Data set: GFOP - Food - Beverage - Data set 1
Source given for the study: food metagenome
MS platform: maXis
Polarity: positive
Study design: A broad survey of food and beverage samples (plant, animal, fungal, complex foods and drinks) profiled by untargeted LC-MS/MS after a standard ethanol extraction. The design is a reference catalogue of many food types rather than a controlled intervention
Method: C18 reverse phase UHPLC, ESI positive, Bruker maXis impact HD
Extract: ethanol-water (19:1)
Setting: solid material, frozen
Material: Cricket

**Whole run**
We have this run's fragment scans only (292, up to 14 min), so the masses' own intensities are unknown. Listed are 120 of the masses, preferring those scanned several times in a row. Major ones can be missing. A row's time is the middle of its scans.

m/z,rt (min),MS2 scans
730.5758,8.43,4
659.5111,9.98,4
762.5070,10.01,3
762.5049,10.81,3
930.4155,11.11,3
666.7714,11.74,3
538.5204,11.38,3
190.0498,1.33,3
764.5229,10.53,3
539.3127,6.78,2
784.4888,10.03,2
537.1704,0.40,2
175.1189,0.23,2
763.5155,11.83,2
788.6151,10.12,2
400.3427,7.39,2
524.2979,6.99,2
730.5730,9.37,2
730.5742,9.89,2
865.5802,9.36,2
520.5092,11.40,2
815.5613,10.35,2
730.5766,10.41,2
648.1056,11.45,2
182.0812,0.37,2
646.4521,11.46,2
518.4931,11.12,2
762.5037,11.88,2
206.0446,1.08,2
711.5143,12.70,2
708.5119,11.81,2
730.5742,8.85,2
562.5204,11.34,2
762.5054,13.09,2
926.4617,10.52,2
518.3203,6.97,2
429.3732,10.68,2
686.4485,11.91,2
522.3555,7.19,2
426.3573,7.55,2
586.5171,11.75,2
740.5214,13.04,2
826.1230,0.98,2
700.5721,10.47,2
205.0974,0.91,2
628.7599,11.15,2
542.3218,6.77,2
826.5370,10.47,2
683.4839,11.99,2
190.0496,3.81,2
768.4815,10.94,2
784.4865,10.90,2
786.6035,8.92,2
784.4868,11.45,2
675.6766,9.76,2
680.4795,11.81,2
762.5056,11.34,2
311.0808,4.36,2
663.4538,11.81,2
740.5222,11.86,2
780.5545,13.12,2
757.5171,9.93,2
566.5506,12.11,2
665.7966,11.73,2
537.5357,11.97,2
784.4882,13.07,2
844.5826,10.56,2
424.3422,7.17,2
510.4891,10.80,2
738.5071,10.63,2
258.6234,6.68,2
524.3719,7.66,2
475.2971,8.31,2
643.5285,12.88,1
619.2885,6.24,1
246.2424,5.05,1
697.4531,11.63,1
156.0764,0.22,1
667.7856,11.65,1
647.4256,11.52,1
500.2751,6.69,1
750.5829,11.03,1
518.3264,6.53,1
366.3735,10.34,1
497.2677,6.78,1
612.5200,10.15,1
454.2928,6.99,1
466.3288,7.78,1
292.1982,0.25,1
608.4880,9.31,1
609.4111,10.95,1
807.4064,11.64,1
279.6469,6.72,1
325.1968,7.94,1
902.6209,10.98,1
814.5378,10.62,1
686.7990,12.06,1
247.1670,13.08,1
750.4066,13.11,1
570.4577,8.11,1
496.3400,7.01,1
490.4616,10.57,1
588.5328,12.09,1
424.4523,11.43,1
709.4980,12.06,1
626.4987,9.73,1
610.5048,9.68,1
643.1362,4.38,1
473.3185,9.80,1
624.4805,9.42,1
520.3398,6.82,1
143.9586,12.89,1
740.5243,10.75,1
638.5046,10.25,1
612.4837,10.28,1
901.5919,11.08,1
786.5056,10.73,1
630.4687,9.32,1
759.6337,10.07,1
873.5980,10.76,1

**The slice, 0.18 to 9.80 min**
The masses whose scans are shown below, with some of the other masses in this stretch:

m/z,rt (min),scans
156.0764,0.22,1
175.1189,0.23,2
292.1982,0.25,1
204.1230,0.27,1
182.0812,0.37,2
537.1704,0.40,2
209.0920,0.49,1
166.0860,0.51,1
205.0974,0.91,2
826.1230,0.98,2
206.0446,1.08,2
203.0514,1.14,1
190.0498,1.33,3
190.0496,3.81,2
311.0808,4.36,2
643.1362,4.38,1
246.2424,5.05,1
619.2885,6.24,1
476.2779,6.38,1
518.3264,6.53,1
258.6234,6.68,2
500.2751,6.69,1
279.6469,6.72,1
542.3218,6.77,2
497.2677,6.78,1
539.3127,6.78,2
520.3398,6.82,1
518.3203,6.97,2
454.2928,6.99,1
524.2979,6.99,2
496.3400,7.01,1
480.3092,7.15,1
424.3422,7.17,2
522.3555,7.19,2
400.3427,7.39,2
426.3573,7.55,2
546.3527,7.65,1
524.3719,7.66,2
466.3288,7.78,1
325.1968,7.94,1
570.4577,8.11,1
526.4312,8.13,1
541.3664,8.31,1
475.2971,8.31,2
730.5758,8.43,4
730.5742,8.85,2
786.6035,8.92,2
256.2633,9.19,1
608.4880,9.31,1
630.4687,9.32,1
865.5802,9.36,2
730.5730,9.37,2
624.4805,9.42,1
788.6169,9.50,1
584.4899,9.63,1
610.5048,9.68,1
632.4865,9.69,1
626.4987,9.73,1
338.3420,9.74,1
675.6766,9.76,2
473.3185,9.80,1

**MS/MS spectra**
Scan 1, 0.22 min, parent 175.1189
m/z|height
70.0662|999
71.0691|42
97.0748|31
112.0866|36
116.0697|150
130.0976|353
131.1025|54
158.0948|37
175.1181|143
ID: Likely Arginine, NC(N)=NCCCC(N)C(=O)O (C6H14N4O2, [M+H]+).

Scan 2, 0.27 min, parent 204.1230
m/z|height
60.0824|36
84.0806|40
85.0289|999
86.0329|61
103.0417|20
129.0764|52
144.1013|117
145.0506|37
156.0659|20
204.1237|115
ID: C9H18NO4, seen as [M]+. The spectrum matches Acetylcarnitine, CC(=O)OC(CC(=O)O)C[N+](C)(C)C (MSI level 2).
Assigned peaks:
85.0289: C4H5O2+ acylcarnitine marker
144.1013: C7H14NO2+ loss of C2H4O2
204.1237: precursor

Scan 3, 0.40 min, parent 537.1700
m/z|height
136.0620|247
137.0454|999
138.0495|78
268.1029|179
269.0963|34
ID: Ion formula C20H25N8O10+; adduct and structure open.
Assigned peaks:
136.0620: C5H6N5+
137.0454: C5H5N4O+

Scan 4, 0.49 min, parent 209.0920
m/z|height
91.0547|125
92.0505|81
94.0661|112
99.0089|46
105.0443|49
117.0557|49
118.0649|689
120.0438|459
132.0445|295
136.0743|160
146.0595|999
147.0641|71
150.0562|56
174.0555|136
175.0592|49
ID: C10H12N2O3, seen as [M+H]+. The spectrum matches Kynurenine, Nc1ccccc1C(=O)CC(N)C(=O)O (MSI level 2).
Assigned peaks:
91.0547: C7H7+
105.0443: C6H5N2+
118.0649: C8H8N+ loss of C2H5NO3
120.0438: C7H6NO+ (*C(=O)c1ccccc1N)
132.0445: C8H6NO+ loss of C2H7NO2
146.0595: C9H8NO+ loss of CH5NO2
174.0555: C10H8NO2+ loss of H2O + NH3

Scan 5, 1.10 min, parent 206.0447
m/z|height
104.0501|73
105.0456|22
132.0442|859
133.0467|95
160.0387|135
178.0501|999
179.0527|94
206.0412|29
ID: [M+H]+, C10H7NO4, O=C(O)c1cc(=O)c2cccc(O)c2[nH]1, xanthurenic acid [level 2].
Assigned peaks:
104.0501: C7H6N+
132.0442: C8H6NO+ loss of C2H2O3
160.0387: C9H6NO2+ loss of CH2O2
178.0501: C9H8NO3+ loss of CO

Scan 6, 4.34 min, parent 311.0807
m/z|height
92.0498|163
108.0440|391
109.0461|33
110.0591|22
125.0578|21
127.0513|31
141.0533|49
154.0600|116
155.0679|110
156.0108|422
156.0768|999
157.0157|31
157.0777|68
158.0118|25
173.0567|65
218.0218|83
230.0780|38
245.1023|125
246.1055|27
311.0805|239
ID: Likely Sulfadimethoxine, COc1cc(NS(=O)(=O)c2ccc(N)cc2)nc(OC)n1 (C12H14N4O4S, [M+H]+). Likely class: Benzene and substituted derivatives.
Candidates for C12H14N4O4S [M+H]+, with the chance of each:
Sulfadimethoxine, COc1cc(NS(=O)(=O)c2ccc(N)cc2)nc(OC)n1: 0.79
sulphamoprine, COc1cc(OC)nc(NS(=O)(=O)c2ccc(N)cc2)n1: 0.09
Sulfadoxine, COc1ncnc(NS(=O)(=O)c2ccc(N)cc2)c1OC: 0.05
other: 0.07
Assigned peaks:
92.0498: C6H6N+ (*c1ccc(N)cc1)
108.0440: C6H6NO+
155.0679: C6H9N3O2+•
156.0108: C6H6NO2S+ (*S(=O)(=O)c1ccc(N)cc1)
156.0768: C6H10N3O2+ (*Nc1cc(OC)nc(OC)n1)
245.1023: C12H13N4O2+ loss of H2O2S
311.0805: precursor

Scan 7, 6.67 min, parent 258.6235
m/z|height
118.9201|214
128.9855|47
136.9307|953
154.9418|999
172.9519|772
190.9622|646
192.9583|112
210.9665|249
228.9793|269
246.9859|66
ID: Reads as inorganic or metal-containing ion.

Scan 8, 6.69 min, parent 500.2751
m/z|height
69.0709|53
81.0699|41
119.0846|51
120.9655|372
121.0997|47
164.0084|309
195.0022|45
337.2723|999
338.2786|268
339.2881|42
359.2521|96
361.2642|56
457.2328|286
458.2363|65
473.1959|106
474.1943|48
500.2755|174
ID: Lipid LPE 18:2 (C23H44NO7P, [M+Na]+); chains and positions are not fixed.
Assigned peaks:
81.0699: C6H9+
119.0846: C9H11+
164.0084: C2H8NNaO4P+
195.0022: C3H9NaO6P+
457.2328: C21H39NaO7P+ loss of C2H5N
500.2755: precursor

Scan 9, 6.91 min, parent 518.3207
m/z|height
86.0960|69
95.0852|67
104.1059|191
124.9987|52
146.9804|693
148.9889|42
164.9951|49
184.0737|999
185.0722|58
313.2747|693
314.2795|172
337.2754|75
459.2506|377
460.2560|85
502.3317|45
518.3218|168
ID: Ion formula C24H50NNaO7P+; adduct and structure open.
Assigned peaks:
86.0960: C5H12N+
95.0852: C7H11+
313.2747: C19H37O3+
518.3218: precursor

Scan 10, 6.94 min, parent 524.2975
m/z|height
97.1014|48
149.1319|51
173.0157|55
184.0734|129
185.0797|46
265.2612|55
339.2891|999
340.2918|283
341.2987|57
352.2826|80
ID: Tentatively the lipid LPS 18:1 (C24H46NO9P, [M+H]+).
Assigned peaks:
97.1014: C7H13+
149.1319: C11H17+
184.0734: C5H15NO4P+
185.0797: C9H13O4+
339.2891: C21H39O3+

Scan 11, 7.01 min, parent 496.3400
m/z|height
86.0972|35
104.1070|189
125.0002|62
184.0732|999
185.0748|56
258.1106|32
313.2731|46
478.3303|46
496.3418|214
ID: lysophosphatidylcholine; LPC 16:0; C24H50NO7P; [M+H]+.
Assigned peaks:
104.1070: C5H14NO+
125.0002: C2H6O4P+
184.0732: C5H15NO4P+
313.2731: C19H37O3+
478.3303: C24H49NO6P+ loss of H2O
496.3418: precursor

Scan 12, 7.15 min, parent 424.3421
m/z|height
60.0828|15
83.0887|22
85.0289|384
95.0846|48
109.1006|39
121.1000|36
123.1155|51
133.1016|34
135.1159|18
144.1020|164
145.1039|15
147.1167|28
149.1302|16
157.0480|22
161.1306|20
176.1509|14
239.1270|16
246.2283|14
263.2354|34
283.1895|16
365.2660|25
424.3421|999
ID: Level 3: CAR 18:2 | C25H45NO4 | [M+H]+. Double-bond position and branching are not determined.
Assigned peaks:
85.0289: C4H5O2+
95.0846: C7H11+
109.1006: C8H13+
133.1016: C10H13+
135.1159: C10H15+
144.1020: C7H14NO2+
147.1167: C11H15+
239.1270: C13H19O4+
283.1895: C16H27O4+
424.3421: precursor

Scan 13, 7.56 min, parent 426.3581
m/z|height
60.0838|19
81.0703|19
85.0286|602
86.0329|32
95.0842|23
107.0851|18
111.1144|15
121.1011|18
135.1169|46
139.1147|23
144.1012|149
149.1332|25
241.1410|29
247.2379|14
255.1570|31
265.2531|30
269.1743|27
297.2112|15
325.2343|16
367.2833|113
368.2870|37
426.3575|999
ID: [M+H]+ of CAR 18:1, C25H47NO4; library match, given at the level the spectrum supports.
Assigned peaks:
85.0286: C4H5O2+
135.1169: C10H15+
144.1012: C7H14NO2+
265.2531: C18H33O+
269.1743: C15H25O4+
367.2833: C22H39O4+ loss of C3H9N
426.3575: precursor

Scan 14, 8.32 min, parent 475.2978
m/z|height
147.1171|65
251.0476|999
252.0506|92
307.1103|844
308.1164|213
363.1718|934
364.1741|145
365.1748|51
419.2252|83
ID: Likely formula C28H43O4P ([M+H]+, ion C28H44O4P+).
Assigned peaks:
147.1171: C11H15+
251.0476: C12H12O4P+
307.1103: C16H20O4P+
363.1718: C20H28O4P+

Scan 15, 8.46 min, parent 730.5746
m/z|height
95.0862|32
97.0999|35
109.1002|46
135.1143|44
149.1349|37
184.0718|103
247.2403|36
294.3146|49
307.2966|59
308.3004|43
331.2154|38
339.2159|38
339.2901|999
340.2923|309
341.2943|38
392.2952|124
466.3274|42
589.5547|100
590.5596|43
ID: Best ion formula, uncertain: C41H81NO7P+. Likely class: Glycerophospholipids. This scan alone may not settle the call.
Assigned peaks:
109.1002: C8H13+
294.3146: C20H40N+
339.2901: C21H39O3+
392.2952: C27H38NO+
466.3274: C23H49NO6P+
589.5547: C39H73O3+

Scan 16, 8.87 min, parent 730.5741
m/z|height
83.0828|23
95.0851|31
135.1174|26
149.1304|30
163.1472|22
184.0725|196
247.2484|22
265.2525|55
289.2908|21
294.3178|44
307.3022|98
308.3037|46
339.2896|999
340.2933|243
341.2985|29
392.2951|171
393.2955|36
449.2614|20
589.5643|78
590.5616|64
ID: Ion formula C41H81NO7P+; adduct and structure open.
Assigned peaks:
184.0725: C5H15NO4P+
265.2525: C18H33O+
339.2896: C21H39O3+
392.2951: C27H38NO+
590.5616: C35H77NO3P+

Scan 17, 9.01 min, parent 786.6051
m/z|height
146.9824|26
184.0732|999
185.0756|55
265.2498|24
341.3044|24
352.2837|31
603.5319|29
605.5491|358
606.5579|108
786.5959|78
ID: Ion formula C44H85NO8P+; adduct and structure open. Likely class: Glycerophospholipids.
Assigned peaks:
184.0732: C5H15NO4P+
605.5491: C39H73O4+
786.5959: precursor

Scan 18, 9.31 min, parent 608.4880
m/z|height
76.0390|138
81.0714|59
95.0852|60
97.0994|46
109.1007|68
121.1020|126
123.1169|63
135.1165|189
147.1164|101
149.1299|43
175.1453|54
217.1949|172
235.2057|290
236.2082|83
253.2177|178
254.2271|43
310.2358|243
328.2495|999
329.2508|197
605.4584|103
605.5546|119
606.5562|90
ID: Best ion formula, uncertain: C36H66NO6+.
Assigned peaks:
95.0852: C7H11+
109.1007: C8H13+
121.1020: C9H13+
123.1169: C9H15+
135.1165: C10H15+
147.1164: C11H15+
217.1949: C16H25+
235.2057: C16H27O+
328.2495: C18H34NO4+

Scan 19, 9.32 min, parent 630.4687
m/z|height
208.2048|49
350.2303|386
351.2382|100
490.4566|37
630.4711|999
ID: Best ion formula, uncertain: C36H65NNaO6+. This ion alone may not settle the call.
Assigned peaks:
208.2048: C14H26N+
350.2303: C18H33NNaO4+
630.4711: precursor

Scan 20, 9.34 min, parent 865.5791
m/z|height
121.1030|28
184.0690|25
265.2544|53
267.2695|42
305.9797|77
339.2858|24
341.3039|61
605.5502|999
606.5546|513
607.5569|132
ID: Probably PI 36:1, C45H85O13P, as [M+H]+. This ion alone may not settle the call.
Assigned peaks:
341.3039: C21H41O3+
605.5502: C39H73O4+

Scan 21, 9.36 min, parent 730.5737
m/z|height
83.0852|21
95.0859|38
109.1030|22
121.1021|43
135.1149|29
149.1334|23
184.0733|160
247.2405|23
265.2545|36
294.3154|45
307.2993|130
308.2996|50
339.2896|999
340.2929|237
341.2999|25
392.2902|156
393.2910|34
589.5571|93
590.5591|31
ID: Ion formula C41H81NO7P+; adduct and structure open.
Assigned peaks:
184.0733: C5H15NO4P+
294.3154: C20H40N+
307.2993: C21H39O+
339.2896: C21H39O3+
392.2902: C24H40O4+•
589.5571: C39H73O3+

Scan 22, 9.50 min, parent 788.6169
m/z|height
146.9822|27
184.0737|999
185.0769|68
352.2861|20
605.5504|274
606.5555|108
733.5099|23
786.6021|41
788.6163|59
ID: Likely formula C44H86NO8P ([M+H]+, ion C44H87NO8P+).
Assigned peaks:
184.0737: C5H15NO4P+
605.5504: C39H73O4+
788.6163: precursor

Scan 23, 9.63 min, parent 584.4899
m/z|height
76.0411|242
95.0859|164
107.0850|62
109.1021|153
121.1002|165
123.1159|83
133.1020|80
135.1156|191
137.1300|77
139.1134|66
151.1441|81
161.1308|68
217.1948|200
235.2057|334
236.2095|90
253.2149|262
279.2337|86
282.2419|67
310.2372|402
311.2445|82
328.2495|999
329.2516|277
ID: Best ion formula, uncertain: C34H66NO6+.
Assigned peaks:
95.0859: C7H11+
107.0850: C8H11+
109.1021: C8H13+
121.1002: C9H13+
123.1159: C9H15+
133.1020: C10H13+
217.1948: C16H25+
235.2057: C16H27O+
253.2149: C16H29O2+
282.2419: C17H32NO2+
310.2372: C18H32NO3+
328.2495: C18H34NO4+

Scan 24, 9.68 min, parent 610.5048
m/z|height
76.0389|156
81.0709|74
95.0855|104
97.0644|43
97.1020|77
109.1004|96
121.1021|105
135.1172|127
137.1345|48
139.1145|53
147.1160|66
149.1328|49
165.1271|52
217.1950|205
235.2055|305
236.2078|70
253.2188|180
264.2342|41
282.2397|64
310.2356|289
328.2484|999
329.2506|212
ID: Ion formula C36H68NO6+; adduct and structure open.
Assigned peaks:
76.0389: C2H6NO2+
95.0855: C7H11+
97.0644: C6H9O+
97.1020: C7H13+
109.1004: C8H13+
135.1172: C10H15+
147.1160: C11H15+
149.1328: C11H17+
165.1271: C11H17O+
217.1950: C16H25+
235.2055: C16H27O+
328.2484: C18H34NO4+

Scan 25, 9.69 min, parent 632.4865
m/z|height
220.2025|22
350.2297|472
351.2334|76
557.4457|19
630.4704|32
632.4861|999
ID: Best ion formula, uncertain: C36H67NNaO6+.
Assigned peaks:
220.2025: C13H27NNa+
350.2297: C18H33NNaO4+
632.4861: precursor

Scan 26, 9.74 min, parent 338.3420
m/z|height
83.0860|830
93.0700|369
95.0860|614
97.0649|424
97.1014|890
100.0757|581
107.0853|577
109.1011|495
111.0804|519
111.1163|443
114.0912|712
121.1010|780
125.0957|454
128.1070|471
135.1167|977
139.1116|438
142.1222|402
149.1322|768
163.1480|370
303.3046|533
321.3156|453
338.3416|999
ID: Ion formula C22H44NO+; adduct and structure open.
Assigned peaks:
83.0860: C6H11+
93.0700: C7H9+
95.0860: C7H11+
97.0649: C6H9O+
97.1014: C7H13+
100.0757: C5H10NO+
107.0853: C8H11+
109.1011: C8H13+
111.0804: C7H11O+
111.1163: C8H15+
114.0912: C6H12NO+
121.1010: C9H13+
125.0957: C8H13O+
128.1070: C7H14NO+
135.1167: C10H15+
139.1116: C9H15O+
142.1222: C8H16NO+
149.1322: C11H17+
163.1480: C12H19+
303.3046: C22H39+ loss of H2O + NH3
321.3156: C22H41O+ loss of NH3
338.3416: precursor

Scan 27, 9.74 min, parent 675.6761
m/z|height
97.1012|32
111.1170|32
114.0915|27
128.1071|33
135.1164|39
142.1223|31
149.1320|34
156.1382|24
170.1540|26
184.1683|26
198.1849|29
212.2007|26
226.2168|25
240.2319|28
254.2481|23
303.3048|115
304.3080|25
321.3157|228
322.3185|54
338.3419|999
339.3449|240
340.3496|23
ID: Ion formula C44H87N2O2+; adduct and structure open.
Assigned peaks:
303.3048: C22H39+
321.3157: C22H41O+
338.3419: C22H44NO+

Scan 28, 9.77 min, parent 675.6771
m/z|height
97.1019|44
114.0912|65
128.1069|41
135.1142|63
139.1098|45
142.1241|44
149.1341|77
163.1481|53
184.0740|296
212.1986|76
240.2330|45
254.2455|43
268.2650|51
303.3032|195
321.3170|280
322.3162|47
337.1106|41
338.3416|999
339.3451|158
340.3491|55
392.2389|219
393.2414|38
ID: Tentatively the lipid FA 22:1 amide (C22H43NO, [2M+H]+). This ion alone may not settle the call.
Assigned peaks:
97.1019: C7H13+
114.0912: C6H12NO+
128.1069: C7H14NO+
163.1481: C12H19+
240.2330: C15H30NO+
303.3032: C22H39+
338.3416: C22H44NO+

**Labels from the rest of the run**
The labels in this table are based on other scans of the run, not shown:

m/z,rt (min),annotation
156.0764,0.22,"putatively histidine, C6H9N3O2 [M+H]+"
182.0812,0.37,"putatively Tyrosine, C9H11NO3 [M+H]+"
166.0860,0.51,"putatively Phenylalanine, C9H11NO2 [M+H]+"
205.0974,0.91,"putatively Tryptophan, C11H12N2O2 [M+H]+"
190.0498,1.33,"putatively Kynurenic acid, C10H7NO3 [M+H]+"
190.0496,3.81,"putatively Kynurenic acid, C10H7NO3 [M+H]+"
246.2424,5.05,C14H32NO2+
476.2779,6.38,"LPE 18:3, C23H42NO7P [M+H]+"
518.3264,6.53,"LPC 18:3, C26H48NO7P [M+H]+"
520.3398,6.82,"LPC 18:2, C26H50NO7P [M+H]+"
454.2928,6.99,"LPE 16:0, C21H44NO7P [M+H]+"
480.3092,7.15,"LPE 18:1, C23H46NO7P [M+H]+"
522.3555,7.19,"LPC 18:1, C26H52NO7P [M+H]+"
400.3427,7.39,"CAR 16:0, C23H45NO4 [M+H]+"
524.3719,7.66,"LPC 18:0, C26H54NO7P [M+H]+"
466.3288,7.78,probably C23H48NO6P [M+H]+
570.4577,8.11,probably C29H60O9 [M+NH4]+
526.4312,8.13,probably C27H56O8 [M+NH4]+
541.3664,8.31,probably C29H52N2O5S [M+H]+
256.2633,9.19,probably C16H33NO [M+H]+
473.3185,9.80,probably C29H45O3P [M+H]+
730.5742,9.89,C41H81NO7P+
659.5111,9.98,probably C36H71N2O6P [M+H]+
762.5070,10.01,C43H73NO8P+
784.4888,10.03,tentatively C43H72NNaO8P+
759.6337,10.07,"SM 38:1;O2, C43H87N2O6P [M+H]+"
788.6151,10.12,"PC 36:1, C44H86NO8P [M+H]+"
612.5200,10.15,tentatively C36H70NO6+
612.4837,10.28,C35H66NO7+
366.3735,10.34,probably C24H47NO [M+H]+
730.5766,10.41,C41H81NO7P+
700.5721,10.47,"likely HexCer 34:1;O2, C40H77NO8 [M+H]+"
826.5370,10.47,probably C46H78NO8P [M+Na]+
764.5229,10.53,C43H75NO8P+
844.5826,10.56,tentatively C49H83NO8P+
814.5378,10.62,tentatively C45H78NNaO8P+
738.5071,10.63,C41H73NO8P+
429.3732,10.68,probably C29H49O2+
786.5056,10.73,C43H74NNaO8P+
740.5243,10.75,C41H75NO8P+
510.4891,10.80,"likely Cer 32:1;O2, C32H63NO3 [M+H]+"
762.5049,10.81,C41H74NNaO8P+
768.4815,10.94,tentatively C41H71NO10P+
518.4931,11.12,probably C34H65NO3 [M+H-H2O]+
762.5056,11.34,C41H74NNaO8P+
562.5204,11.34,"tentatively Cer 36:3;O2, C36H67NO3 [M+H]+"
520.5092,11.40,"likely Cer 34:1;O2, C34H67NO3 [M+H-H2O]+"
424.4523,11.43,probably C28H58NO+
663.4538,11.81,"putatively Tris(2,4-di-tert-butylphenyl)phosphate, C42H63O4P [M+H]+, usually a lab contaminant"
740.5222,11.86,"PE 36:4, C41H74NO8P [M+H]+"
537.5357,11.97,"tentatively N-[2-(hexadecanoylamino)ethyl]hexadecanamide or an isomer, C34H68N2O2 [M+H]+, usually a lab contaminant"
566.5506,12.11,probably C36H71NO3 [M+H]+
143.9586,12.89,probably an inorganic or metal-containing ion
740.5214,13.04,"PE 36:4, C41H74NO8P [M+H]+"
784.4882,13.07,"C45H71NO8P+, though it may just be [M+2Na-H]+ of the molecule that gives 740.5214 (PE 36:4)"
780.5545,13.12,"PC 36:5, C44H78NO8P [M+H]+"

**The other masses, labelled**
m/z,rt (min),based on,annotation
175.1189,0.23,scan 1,"likely Arginine, C6H14N4O2 [M+H]+"
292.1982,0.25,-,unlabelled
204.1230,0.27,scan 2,"putatively Acetylcarnitine, C9H18NO4 [M]+"
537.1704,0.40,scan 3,C20H25N8O10+
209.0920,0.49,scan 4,"putatively Kynurenine, C10H12N2O3 [M+H]+"
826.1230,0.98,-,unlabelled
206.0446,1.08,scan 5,"putatively xanthurenic acid, C10H7NO4 [M+H]+"
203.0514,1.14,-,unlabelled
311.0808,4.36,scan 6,"likely Sulfadimethoxine, C12H14N4O4S [M+H]+, often an added standard"
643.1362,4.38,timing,"probably [2M+Na]+ of the molecule that gives 311.0808 (likely Sulfadimethoxine), often an added standard"
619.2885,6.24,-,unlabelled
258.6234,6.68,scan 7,probably an inorganic or metal-containing ion
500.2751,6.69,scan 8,"LPE 18:2, C23H44NO7P [M+Na]+"
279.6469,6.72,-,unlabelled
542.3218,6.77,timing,probably [M+Na]+ of the molecule that gives 520.3398 (LPC 18:2)
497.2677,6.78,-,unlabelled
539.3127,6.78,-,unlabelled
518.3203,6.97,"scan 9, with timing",probably [M+Na]+ of the molecule that gives 496.3400 (LPC 16:0)
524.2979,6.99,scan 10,"tentatively LPS 18:1, C24H46NO9P [M+H]+"
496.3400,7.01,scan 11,"LPC 16:0, C24H50NO7P [M+H]+"
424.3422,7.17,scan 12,"CAR 18:2, C25H45NO4 [M+H]+"
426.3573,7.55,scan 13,"putatively CAR 18:1, C25H47NO4 [M+H]+"
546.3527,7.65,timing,probably [M+Na]+ of the molecule that gives 524.3719 (LPC 18:0)
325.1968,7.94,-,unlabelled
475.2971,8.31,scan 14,probably C28H43O4P [M+H]+
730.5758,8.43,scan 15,tentatively C41H81NO7P+
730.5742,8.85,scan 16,C41H81NO7P+
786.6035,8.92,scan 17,C44H85NO8P+
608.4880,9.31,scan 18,tentatively C36H66NO6+
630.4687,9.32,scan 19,tentatively C36H65NNaO6+
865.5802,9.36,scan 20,"likely PI 36:1, C45H85O13P [M+H]+"
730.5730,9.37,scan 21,C41H81NO7P+
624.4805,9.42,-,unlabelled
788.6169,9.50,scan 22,probably C44H86NO8P [M+H]+
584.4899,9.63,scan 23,tentatively C34H66NO6+
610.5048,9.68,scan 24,C36H68NO6+
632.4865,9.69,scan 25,tentatively C36H67NNaO6+
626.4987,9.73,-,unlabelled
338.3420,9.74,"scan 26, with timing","probably [M+H]+ of the molecule that gives 675.6766 (tentatively FA 22:1 amide), usually a lab contaminant"
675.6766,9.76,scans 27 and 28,"tentatively FA 22:1 amide, C22H43NO [2M+H]+, usually a lab contaminant"
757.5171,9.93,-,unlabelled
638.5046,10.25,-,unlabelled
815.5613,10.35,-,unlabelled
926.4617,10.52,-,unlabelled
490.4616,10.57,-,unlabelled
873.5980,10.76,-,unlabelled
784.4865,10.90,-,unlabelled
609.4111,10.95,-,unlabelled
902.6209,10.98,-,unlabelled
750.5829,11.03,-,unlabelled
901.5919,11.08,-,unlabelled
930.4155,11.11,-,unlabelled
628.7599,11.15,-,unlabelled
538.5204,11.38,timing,probably [M+H]+ of the molecule that gives 520.5092 (likely Cer 34:1;O2)
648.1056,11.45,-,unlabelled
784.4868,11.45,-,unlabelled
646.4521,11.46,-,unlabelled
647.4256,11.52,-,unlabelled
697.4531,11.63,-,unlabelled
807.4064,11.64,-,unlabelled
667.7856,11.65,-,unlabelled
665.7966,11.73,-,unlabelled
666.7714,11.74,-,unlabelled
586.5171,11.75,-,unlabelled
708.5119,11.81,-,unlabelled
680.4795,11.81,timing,"probably [M+NH4]+ of the molecule that gives 663.4538 (putatively Tris(2,4-di-tert-butylphenyl)phosphate), usually a lab contaminant"
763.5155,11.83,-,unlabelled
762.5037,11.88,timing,probably [M+Na]+ of the molecule that gives 740.5222 (PE 36:4)
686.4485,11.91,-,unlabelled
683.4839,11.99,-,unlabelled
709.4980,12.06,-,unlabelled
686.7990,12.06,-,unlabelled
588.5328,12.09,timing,probably [M+Na]+ of the molecule that gives 566.5506 (C36H71NO3)
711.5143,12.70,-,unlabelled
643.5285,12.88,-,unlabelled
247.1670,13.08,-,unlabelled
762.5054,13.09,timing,probably [M+Na]+ of the molecule that gives 740.5214 (PE 36:4)
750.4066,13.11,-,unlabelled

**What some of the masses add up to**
- At 4.36 min, 2 masses probably come from one molecule, likely Sulfadimethoxine (C12H14N4O4S), often an added standard: 311.0808 [M+H]+ and 643.1362 [2M+Na]+.
- At 6.82 min, 2 masses probably come from one molecule, LPC 18:2 (C26H50NO7P): 520.3398 [M+H]+ and 542.3218 [M+Na]+.
- At 7.01 min, 2 masses probably come from one molecule, LPC 16:0 (C24H50NO7P): 496.3400 [M+H]+ and 518.3203 [M+Na]+.
- At 7.66 min, 2 masses probably come from one molecule, LPC 18:0 (C26H54NO7P): 524.3719 [M+H]+ and 546.3527 [M+Na]+.
- At 9.76 min, 2 masses probably come from one molecule, tentatively FA 22:1 amide (C22H43NO), usually a lab contaminant: 675.6766 [2M+H]+ and 338.3420 [M+H]+.
- At 11.40 min, 2 masses probably come from one molecule, likely Cer 34:1;O2 (C34H67NO3): 520.5092 [M+H-H2O]+ and 538.5204 [M+H]+.
- At 11.81 min, 2 masses probably come from one molecule, putatively Tris(2,4-di-tert-butylphenyl)phosphate (C42H63O4P), usually a lab contaminant: 663.4538 [M+H]+ and 680.4795 [M+NH4]+.
- At 11.86 min, 2 masses probably come from one molecule, PE 36:4 (C41H74NO8P): 740.5222 [M+H]+ and 762.5037 [M+Na]+.
- At 12.11 min, 2 masses probably come from one molecule, C36H71NO3: 566.5506 [M+H]+ and 588.5328 [M+Na]+.
- At 13.04 min, 2 masses probably come from one molecule, PE 36:4 (C41H74NO8P): 740.5214 [M+H]+ and 762.5054 [M+Na]+.